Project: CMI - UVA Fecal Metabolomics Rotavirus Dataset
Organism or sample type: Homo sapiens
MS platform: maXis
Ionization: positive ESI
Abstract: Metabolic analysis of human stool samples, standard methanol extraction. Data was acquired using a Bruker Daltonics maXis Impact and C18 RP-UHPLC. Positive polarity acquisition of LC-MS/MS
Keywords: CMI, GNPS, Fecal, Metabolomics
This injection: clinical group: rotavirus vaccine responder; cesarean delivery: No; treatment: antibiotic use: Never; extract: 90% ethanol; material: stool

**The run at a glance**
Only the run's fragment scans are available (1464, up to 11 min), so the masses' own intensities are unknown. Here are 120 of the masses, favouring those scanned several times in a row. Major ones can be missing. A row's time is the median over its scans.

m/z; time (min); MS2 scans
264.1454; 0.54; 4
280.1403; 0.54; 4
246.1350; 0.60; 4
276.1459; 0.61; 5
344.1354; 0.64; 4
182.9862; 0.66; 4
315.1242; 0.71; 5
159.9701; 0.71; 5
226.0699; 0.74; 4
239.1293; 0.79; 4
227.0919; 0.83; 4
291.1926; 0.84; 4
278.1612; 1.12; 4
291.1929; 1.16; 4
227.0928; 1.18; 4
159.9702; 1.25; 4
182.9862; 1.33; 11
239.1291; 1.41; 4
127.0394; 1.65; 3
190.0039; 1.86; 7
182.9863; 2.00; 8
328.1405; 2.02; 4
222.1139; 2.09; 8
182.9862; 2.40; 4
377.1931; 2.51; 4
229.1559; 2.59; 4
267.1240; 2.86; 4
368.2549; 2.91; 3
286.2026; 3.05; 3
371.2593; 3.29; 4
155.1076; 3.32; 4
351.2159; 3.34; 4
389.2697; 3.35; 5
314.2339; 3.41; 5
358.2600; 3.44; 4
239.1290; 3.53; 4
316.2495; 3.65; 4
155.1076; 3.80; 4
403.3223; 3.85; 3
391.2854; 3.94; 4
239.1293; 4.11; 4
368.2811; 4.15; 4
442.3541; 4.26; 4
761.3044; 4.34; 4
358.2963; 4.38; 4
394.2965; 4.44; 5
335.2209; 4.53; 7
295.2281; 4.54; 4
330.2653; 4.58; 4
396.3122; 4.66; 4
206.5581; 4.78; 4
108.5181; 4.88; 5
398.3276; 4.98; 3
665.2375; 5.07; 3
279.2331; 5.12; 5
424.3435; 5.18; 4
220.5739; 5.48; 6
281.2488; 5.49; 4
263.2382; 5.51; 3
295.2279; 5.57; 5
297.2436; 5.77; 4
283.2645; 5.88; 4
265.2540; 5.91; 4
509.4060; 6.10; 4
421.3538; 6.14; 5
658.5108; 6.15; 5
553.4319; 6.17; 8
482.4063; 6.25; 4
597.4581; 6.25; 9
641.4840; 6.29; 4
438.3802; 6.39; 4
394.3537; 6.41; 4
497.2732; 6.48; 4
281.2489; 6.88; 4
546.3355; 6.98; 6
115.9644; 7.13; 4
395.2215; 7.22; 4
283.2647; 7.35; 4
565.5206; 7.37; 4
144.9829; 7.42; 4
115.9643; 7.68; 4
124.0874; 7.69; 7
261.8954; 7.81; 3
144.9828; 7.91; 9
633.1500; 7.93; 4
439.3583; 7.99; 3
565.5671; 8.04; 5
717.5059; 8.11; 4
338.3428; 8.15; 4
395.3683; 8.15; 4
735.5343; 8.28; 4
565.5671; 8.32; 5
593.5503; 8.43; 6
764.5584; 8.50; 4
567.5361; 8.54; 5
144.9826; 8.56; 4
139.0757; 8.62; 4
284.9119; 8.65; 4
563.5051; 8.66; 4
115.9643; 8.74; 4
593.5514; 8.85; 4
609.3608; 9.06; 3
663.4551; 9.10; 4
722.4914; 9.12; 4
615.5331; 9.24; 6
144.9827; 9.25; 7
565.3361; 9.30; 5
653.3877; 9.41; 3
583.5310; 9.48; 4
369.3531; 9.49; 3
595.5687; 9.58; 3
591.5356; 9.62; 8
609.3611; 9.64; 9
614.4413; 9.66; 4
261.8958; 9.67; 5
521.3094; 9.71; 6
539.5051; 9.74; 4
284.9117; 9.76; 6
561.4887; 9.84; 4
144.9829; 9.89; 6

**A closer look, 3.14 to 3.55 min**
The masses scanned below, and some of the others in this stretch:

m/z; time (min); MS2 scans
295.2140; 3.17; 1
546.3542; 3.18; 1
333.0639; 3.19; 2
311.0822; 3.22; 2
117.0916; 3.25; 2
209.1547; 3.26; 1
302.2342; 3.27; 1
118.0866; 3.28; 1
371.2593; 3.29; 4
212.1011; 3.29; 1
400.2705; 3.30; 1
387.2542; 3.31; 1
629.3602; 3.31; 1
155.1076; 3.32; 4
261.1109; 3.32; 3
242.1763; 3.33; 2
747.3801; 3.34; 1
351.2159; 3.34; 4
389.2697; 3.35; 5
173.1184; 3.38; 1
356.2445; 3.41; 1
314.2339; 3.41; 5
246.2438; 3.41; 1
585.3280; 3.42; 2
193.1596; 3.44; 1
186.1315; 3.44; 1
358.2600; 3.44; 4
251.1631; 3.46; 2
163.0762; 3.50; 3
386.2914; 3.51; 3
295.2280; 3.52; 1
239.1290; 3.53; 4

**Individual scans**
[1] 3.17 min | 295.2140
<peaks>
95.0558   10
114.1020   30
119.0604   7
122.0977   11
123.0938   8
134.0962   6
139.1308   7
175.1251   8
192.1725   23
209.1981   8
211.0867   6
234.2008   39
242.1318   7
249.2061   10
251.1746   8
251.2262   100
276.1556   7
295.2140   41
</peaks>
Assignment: Small ions: 122.0977 C8H12N+, 119.0604 C7H7N2+. Formula: undetermined. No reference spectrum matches.

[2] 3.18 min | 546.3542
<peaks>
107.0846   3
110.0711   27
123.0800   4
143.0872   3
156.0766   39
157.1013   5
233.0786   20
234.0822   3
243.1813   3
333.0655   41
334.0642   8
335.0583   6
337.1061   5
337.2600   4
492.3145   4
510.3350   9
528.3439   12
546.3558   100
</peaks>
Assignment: Ion formula probably C30H48N3O6+. (p = 0.79). Likely class: Steroids and steroid derivatives.
Assigned peaks:
  m/z 110.0711 C5H8N3+
  m/z 156.0766 C6H10N3O2+
  m/z 157.1013 C12H13+
  m/z 233.0786 C8H13N2O6+
  m/z 337.2600 C17H37O6+
  m/z 510.3350 C30H44N3O4+
  m/z 528.3439 C30H46N3O5+
  m/z 546.3558 C30H48N3O6+ precursor

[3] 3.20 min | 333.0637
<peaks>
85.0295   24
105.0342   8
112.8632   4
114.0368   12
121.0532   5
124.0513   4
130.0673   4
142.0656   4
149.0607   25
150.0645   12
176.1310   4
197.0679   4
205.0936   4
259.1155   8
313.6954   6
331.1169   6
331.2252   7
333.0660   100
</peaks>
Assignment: [M+Na]+ of C12H14N4O4S; best candidate, uncertain: Sulfadimethoxine, COc1cc(NS(=O)(=O)c2ccc(N)cc2)nc(OC)n1. (p = 0.55). Likely class: Benzene and substituted derivatives. Another ion of the same compound would help confirm this.
Assigned peaks:
  m/z 85.0295 C4H5O2+
  m/z 105.0342 C7H5O+
  m/z 114.0368 C5H8NS+
  m/z 121.0532 C7H7NO+•
  m/z 124.0513 C5H6N3O+
  m/z 142.0656 C10H8N+
  m/z 149.0607 C9H9O2+
  m/z 197.0679 C7H9N4O3+
  m/z 333.0660 C12H14N4NaO4S+ precursor

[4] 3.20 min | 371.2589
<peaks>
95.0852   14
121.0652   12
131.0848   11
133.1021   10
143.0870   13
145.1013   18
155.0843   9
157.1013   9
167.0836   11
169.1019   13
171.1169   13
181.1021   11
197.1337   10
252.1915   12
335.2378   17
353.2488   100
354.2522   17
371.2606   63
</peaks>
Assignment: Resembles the [M+H-2H2O]+ spectrum of 3a,4b,7a-trihydroxy-5b-cholanoic acid (CC(CCC(=O)O)C1CCC2C3C(O)CC4C(O)C(O)CCC4(C)C3CCC12C, m/z 373.2737); the precursor differs by -H2. Ion formula C24H35O3+. The link is tentative.
Assigned peaks:
  m/z 95.0852 C7H11+
  m/z 133.1021 C10H13+
  m/z 143.0870 C11H11+
  m/z 145.1013 C11H13+
  m/z 157.1013 C12H13+
  m/z 169.1019 C13H13+
  m/z 171.1169 C13H15+
  m/z 181.1021 C14H13+
  m/z 197.1337 C15H17+
  m/z 335.2378 C24H31O+
  m/z 353.2488 C24H33O2+
  m/z 371.2606 C24H35O3+ precursor

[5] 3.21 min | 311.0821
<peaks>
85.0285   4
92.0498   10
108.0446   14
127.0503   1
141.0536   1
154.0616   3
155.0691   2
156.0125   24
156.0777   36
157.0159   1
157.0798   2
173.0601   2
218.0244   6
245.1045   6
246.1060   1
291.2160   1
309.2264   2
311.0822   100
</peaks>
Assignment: Elutes with scan 3, and together they fit one molecule, C12H14N4O4S, as [M+Na]+ there and [M+H]+ here. Sulfadimethoxine, C12H14N4O4S, [M+H]+, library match (level 2). SMILES COc1cc(NS(=O)(=O)c2ccc(N)cc2)nc(OC)n1 Alternative with the same formula: Sulfadoxine (COc1ncnc(NS(=O)(=O)c2ccc(N)cc2)c1OC).
Assigned peaks:
  m/z 92.0498 C6H6N+
  m/z 108.0446 C6H6NO+
  m/z 127.0503 C5H7N2O2+
  m/z 154.0616 C6H8N3O2+
  m/z 156.0125 C6H6NO2S+
  m/z 156.0777 C6H10N3O2+
  m/z 218.0244 C6H8N3O4S+
  m/z 245.1045 C12H13N4O2+
  m/z 311.0822 C12H15N4O4S+ precursor

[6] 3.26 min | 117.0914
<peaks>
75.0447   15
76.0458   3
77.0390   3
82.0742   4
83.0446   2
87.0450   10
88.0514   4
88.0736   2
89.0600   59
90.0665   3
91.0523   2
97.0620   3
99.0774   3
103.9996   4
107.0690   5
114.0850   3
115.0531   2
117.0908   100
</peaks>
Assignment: C6H13O2+; most likely C6H12O2 as [M+H]+. No structure assigned. A better scan would help confirm this. (p = 0.89).
Candidates for C6H12O2 [M+H]+, with the chance of each:
  2-Methylvaleric Acid, CCCC(C)C(=O)O: 0.14
  2-ethylbutyric acid, CCC(CC)C(=O)O: 0.12
  hexanoate, CCCCCC(=O)O: 0.10
  2,2-dimethylbutyric acid, CCC(C)(C)C(=O)O: 0.09
  Butyl acetate, CCCCOC(C)=O: 0.08
  something else: 0.47
Assigned peaks:
  m/z 75.0447 C3H7O2+
  m/z 87.0450 C4H7O2+
  m/z 89.0600 C4H9O2+
  m/z 117.0908 C6H13O2+ precursor

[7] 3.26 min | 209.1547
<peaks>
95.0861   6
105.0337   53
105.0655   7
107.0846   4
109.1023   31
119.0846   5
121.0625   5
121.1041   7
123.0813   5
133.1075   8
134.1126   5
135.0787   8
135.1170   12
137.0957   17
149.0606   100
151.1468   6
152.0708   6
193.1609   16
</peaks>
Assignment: Ion formula probably C13H21O2+.

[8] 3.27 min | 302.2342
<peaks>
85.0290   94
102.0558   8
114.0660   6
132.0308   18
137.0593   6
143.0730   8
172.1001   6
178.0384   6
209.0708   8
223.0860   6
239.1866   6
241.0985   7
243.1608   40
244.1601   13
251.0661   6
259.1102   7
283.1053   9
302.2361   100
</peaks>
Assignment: Losses from the precursor: C3H9N to 243.1608. Small ions: 102.0558 C4H8NO2+, 85.0290 C4H5O2+. Ranked ion formulas (unconfirmed): C16H32NO4+, score 0.40. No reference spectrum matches.

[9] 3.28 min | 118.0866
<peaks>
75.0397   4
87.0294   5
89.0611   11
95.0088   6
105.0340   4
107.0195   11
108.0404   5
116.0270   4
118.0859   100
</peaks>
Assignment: Ion formula probably C5H12NO2+.

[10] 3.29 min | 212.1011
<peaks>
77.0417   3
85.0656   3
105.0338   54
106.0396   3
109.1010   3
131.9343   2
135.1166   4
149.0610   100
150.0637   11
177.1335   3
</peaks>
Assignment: [M+H]+ of C11H14O4, probably 2-(2-Hydroxyethoxy)ethyl benzoate, O=C(OCCOCCO)c1ccccc1. What was isolated is the M+1 isotope of that ion. (p = 0.71)

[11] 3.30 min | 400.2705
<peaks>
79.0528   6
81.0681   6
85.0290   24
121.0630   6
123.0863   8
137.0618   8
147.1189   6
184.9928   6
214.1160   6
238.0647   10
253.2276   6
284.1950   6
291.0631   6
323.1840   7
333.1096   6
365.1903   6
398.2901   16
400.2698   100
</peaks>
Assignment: Ion formula probably C21H38NO6+.

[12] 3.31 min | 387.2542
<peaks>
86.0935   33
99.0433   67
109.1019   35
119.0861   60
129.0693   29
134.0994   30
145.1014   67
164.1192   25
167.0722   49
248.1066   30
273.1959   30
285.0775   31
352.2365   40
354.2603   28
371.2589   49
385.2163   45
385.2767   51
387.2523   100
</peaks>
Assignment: Composition C24H35O4+; not identified further. Some main peaks are unassigned, so the spectrum may be mixed.

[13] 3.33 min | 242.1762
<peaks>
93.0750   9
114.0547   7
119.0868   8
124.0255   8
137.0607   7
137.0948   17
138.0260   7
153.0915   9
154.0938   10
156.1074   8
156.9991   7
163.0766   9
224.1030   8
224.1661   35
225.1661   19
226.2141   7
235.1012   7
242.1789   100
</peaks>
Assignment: Losses from the precursor: H2O to 224.1661. Small ions: 114.0547 C5H8NO2+. Formula: undetermined. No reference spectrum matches.

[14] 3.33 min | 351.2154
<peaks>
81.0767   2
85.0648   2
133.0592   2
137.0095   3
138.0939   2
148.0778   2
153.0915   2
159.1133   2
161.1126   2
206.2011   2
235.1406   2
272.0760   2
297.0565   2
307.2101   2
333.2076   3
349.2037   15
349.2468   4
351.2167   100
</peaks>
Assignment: Ion formula probably C18H32NaO5+. A better scan would help confirm this.

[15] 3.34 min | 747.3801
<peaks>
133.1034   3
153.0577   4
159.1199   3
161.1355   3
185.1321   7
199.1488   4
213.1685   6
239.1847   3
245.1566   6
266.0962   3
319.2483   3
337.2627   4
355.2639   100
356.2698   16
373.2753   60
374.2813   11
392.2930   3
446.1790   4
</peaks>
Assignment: C36H59O16+; most likely C36H58O16 as [M+H]+. No structure assigned. (p = 0.94). Likely class: Steroids and steroid derivatives.
Candidates for C36H58O16 [M+H]+, with the chance of each:
  CC(CCC(=O)O)C1CCC2C3C(O)CC4CC(OC5OC(C(=O)O)C(OC6OC(CO)C(O)C(O)C6O)C(O)C5O)CCC4(C)C3CC(O)C12C (in silico): 0.09
  CC(CCC(=O)O)C1CCC2C3C(O)CC4CC(OC5OC(C(=O)O)C(O)C(OC6OC(CO)C(O)C(O)C6O)C5O)CCC4(C)C3CC(O)C12C (in silico): 0.07
  something else: 0.84
Assigned peaks:
  m/z 355.2639 C24H35O2+
  m/z 373.2753 C24H37O3+

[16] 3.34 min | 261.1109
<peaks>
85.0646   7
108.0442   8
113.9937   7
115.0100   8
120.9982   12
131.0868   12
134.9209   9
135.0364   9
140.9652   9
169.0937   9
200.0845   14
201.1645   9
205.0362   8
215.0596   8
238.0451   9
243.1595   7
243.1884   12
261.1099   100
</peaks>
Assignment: Ion formula probably C13H18NaO4+.

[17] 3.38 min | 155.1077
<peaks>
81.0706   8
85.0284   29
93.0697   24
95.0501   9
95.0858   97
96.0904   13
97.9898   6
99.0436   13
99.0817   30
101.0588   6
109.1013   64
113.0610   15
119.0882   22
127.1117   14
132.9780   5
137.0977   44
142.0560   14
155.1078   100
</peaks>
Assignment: C9H15O2+; most likely C9H14O2 as [M+H]+. No structure assigned. A better scan would help confirm this. (p = 0.92).
Candidates for C9H14O2 [M+H]+, with the chance of each:
  Octahydrocoumarin, trans-(-)-, O=C1CCC2CCCCC2O1: 0.30
  5-pent-1-enyloxolan-2-one, CCCC=CC1CCC(=O)O1: 0.16
  5-(3-methylbut-1-enyl)oxolan-2-one, CC(C)C=CC1CCC(=O)O1: 0.04
  5-(2,2-dimethylcyclopropyl)oxolan-2-one, CC1(C)CC1C1CCC(=O)O1: 0.03
  something else: 0.47
Assigned peaks:
  m/z 81.0706 C6H9+
  m/z 85.0284 C4H5O2+
  m/z 93.0697 C7H9+
  m/z 95.0501 C6H7O+
  m/z 95.0858 C7H11+
  m/z 99.0436 C5H7O2+
  m/z 99.0817 C6H11O+
  m/z 109.1013 C8H13+
  m/z 113.0610 C6H9O2+
  m/z 127.1117 C8H15O+
  m/z 155.1078 C9H15O2+ precursor

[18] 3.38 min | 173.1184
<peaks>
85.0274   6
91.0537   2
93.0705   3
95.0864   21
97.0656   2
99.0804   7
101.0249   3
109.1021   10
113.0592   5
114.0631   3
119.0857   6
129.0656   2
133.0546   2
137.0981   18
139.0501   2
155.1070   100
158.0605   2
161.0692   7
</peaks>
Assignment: C9H17O3+; most likely C9H16O3 as [M+H]+. No structure assigned. (p = 0.95).
Candidates for C9H16O3 [M+H]+, with the chance of each:
  4-oxononanoic acid, CCCCCC(=O)CCC(=O)O: 0.10
  6-(2-hydroxybutyl)oxan-2-one, CCC(O)CC1CCCC(=O)O1: 0.06
  something else: 0.84
Assigned peaks:
  m/z 95.0864 C7H11+
  m/z 99.0804 C6H11O+
  m/z 109.1021 C8H13+
  m/z 113.0592 C6H9O2+
  m/z 119.0857 C9H11+
  m/z 155.1070 C9H15O2+

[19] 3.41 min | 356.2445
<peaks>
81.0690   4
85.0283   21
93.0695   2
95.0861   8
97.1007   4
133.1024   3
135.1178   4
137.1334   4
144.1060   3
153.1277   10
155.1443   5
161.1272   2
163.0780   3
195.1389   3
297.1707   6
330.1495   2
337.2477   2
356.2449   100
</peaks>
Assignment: Composition C19H34NO5+; not identified further. (p = 0.97).
Assigned peaks:
  m/z 85.0283 C4H5O2+
  m/z 93.0695 C7H9+
  m/z 95.0861 C7H11+
  m/z 97.1007 C7H13+
  m/z 133.1024 C10H13+
  m/z 135.1178 C10H15+
  m/z 137.1334 C10H17+
  m/z 153.1277 C10H17O+
  m/z 155.1443 C10H19O+
  m/z 195.1389 C12H19O2+
  m/z 297.1707 C16H25O5+
  m/z 356.2449 C19H34NO5+ precursor

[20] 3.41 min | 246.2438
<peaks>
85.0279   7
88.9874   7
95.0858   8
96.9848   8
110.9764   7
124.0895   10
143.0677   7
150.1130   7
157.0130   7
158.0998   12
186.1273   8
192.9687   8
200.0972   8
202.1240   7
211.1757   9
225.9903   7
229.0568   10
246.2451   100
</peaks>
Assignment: Ion formula probably C14H32NO2+.

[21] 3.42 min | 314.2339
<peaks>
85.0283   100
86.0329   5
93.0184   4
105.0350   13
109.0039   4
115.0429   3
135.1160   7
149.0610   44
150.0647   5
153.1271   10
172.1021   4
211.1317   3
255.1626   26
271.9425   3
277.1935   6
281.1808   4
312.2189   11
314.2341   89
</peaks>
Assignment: Composition C17H32NO4+; not identified further. A better scan would help confirm this. (p = 0.94).
Assigned peaks:
  m/z 85.0283 C4H5O2+
  m/z 149.0610 C9H9O2+
  m/z 153.1271 C10H17O+
  m/z 314.2341 C17H32NO4+ precursor

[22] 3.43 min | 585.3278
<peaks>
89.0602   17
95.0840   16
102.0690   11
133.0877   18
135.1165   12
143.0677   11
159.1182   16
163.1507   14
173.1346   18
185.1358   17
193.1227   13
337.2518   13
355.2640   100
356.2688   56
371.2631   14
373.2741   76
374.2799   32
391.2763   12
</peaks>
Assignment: [M+H]+ of C30H48O11; a weak lead is Cholic acid glucuronide, CC(CCC(=O)O)C1CCC2C3C(O)CC4CC(OC5OC(C(=O)O)C(O)C(O)C5O)CCC4(C)C3CC(O)C12C or something close to it.

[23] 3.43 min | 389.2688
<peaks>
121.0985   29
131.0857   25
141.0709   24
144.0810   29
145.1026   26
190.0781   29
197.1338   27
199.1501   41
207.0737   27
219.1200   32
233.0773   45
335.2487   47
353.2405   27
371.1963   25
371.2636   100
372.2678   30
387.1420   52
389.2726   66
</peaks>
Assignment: Small ions: 144.0810 C10H10N+, 141.0709 C11H9+, 131.0857 C10H11+. Formula: undetermined. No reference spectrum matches.

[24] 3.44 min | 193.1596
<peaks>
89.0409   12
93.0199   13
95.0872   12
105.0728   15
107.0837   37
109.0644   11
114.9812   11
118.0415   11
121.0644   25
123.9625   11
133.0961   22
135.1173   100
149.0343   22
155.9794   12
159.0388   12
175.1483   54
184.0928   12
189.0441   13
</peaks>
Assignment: Composition C13H21O+; not identified further.

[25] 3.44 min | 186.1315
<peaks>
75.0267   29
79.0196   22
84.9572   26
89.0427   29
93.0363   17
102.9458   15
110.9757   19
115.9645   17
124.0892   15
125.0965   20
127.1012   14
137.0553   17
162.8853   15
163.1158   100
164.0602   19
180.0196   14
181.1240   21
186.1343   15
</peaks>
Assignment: Formula: undetermined. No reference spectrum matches.

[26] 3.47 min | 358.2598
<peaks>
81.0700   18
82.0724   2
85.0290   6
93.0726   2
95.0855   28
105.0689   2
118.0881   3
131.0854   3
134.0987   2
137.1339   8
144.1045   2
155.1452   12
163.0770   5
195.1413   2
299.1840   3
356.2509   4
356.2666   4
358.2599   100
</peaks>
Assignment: Ion formula probably C19H36NO5+. A better scan would help confirm this. (p = 0.85).
Assigned peaks:
  m/z 81.0700 C6H9+
  m/z 85.0290 C4H5O2+
  m/z 95.0855 C7H11+
  m/z 131.0854 C10H11+
  m/z 137.1339 C10H17+
  m/z 163.0770 C10H11O2+
  m/z 358.2599 C19H36NO5+ precursor

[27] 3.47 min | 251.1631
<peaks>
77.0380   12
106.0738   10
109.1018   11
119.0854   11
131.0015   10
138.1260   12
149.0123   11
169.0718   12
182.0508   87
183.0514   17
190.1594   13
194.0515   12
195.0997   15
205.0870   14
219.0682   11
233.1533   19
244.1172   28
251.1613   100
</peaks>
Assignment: Losses from the precursor: H2O to 233.1533, C4H8 to 195.0997. Small ions: 119.0854 C9H11+, 109.1018 C8H13+. Formula: undetermined. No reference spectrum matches.

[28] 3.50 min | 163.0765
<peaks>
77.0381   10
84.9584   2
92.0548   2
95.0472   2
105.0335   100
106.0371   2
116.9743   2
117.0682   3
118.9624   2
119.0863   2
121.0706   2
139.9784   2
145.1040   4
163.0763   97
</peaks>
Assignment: Composition C10H11O2+; not identified further. A better scan would help confirm this. (p = 0.95).
Candidates, with the chance of each:
  Benzoylacetone, CC(=O)CC(=O)c1ccccc1 as [M+H]+: 0.28
  2-hydroxypropyl benzoate, CC(O)COC(=O)c1ccccc1 as [M+H-H2O]+: 0.04
  Allyl benzoate, C=CCOC(=O)c1ccccc1 as [M+H]+: 0.03
  something else: 0.65
Assigned peaks:
  m/z 77.0381 C6H5+
  m/z 105.0335 C7H5O+
  m/z 163.0763 C10H11O2+ precursor

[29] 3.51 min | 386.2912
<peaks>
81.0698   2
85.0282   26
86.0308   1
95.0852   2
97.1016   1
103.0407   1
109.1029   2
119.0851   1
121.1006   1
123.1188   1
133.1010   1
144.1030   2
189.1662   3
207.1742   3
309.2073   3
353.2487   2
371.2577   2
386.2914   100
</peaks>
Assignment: acylcarnitine; CAR 14:1;O; C21H39NO5; [M+H]+. The places of the oxygens and of any double bond are not determined.
Assigned peaks:
  m/z 81.0698 C6H9+
  m/z 85.0282 C4H5O2+
  m/z 95.0852 C7H11+
  m/z 97.1016 C7H13+
  m/z 119.0851 C9H11+
  m/z 133.1010 C10H13+
  m/z 144.1030 C7H14NO2+
  m/z 207.1742 C14H23O+
  m/z 309.2073 C18H29O4+
  m/z 386.2914 C21H40NO5+ precursor

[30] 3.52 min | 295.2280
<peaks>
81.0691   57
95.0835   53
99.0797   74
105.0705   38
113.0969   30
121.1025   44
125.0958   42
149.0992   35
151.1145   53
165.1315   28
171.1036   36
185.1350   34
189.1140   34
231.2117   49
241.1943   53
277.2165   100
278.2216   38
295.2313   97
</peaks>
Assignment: Losses from the precursor: H2O to 277.2165, CH2O2 + H2O to 231.2117. Small ions: 113.0969 C7H13O+, 105.0705 C8H9+. Formula: undetermined. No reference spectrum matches.

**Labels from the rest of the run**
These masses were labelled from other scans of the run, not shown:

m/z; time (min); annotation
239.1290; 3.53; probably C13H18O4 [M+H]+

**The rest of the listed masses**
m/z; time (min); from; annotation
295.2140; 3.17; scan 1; no label
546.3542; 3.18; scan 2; tentatively C30H48N3O6+
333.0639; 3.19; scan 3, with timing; probably [M+Na]+ of the molecule that gives 311.0822 (putatively Sulfadimethoxine or an isomer), often an added standard
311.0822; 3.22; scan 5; putatively Sulfadimethoxine or an isomer, C12H14N4O4S [M+H]+, often an added standard
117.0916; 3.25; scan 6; probably C6H12O2 [M+H]+
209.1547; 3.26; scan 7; tentatively C13H21O2+
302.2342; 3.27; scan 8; no label
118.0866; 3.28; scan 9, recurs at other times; tentatively C5H12NO2+ (perhaps background, or a peak's tail)
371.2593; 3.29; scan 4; C24H35O3+
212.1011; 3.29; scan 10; perhaps an isotope peak of C11H15O4+
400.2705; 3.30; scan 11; tentatively C21H38NO6+
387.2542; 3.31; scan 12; probably C24H35O4+ (the spectrum may be mixed)
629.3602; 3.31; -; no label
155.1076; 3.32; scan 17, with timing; probably [M+H-H2O]+ of the molecule that gives 173.1184 (C9H16O3)
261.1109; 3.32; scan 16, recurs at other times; tentatively C13H18NaO4+ (perhaps background, or a peak's tail)
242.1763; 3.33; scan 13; no label
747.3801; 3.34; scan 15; probably C36H58O16 [M+H]+
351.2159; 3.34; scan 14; tentatively C18H32NaO5+
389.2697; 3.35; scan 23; no label
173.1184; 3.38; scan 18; probably C9H16O3 [M+H]+
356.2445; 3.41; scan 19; C19H34NO5+
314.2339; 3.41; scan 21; probably C17H32NO4+
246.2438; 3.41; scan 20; tentatively C14H32NO2+
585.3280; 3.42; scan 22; tentatively Cholic acid glucuronide or an isomer, C30H48O11 [M+H]+
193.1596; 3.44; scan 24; probably C13H21O+
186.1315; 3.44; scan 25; no label
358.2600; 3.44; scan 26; tentatively C19H36NO5+
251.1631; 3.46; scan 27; no label
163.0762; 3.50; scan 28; probably C10H11O2+
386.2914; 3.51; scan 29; CAR 14:1;O, C21H39NO5 [M+H]+
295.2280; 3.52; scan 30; no label

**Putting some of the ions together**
- At 3.22 min, 2 masses probably come from one molecule, putatively Sulfadimethoxine or an isomer (C12H14N4O4S), often an added standard: 311.0822 [M+H]+ and 333.0639 [M+Na]+.
- At 3.38 min, 2 masses probably come from one molecule, C9H16O3: 173.1184 [M+H]+ and 155.1076 [M+H-H2O]+.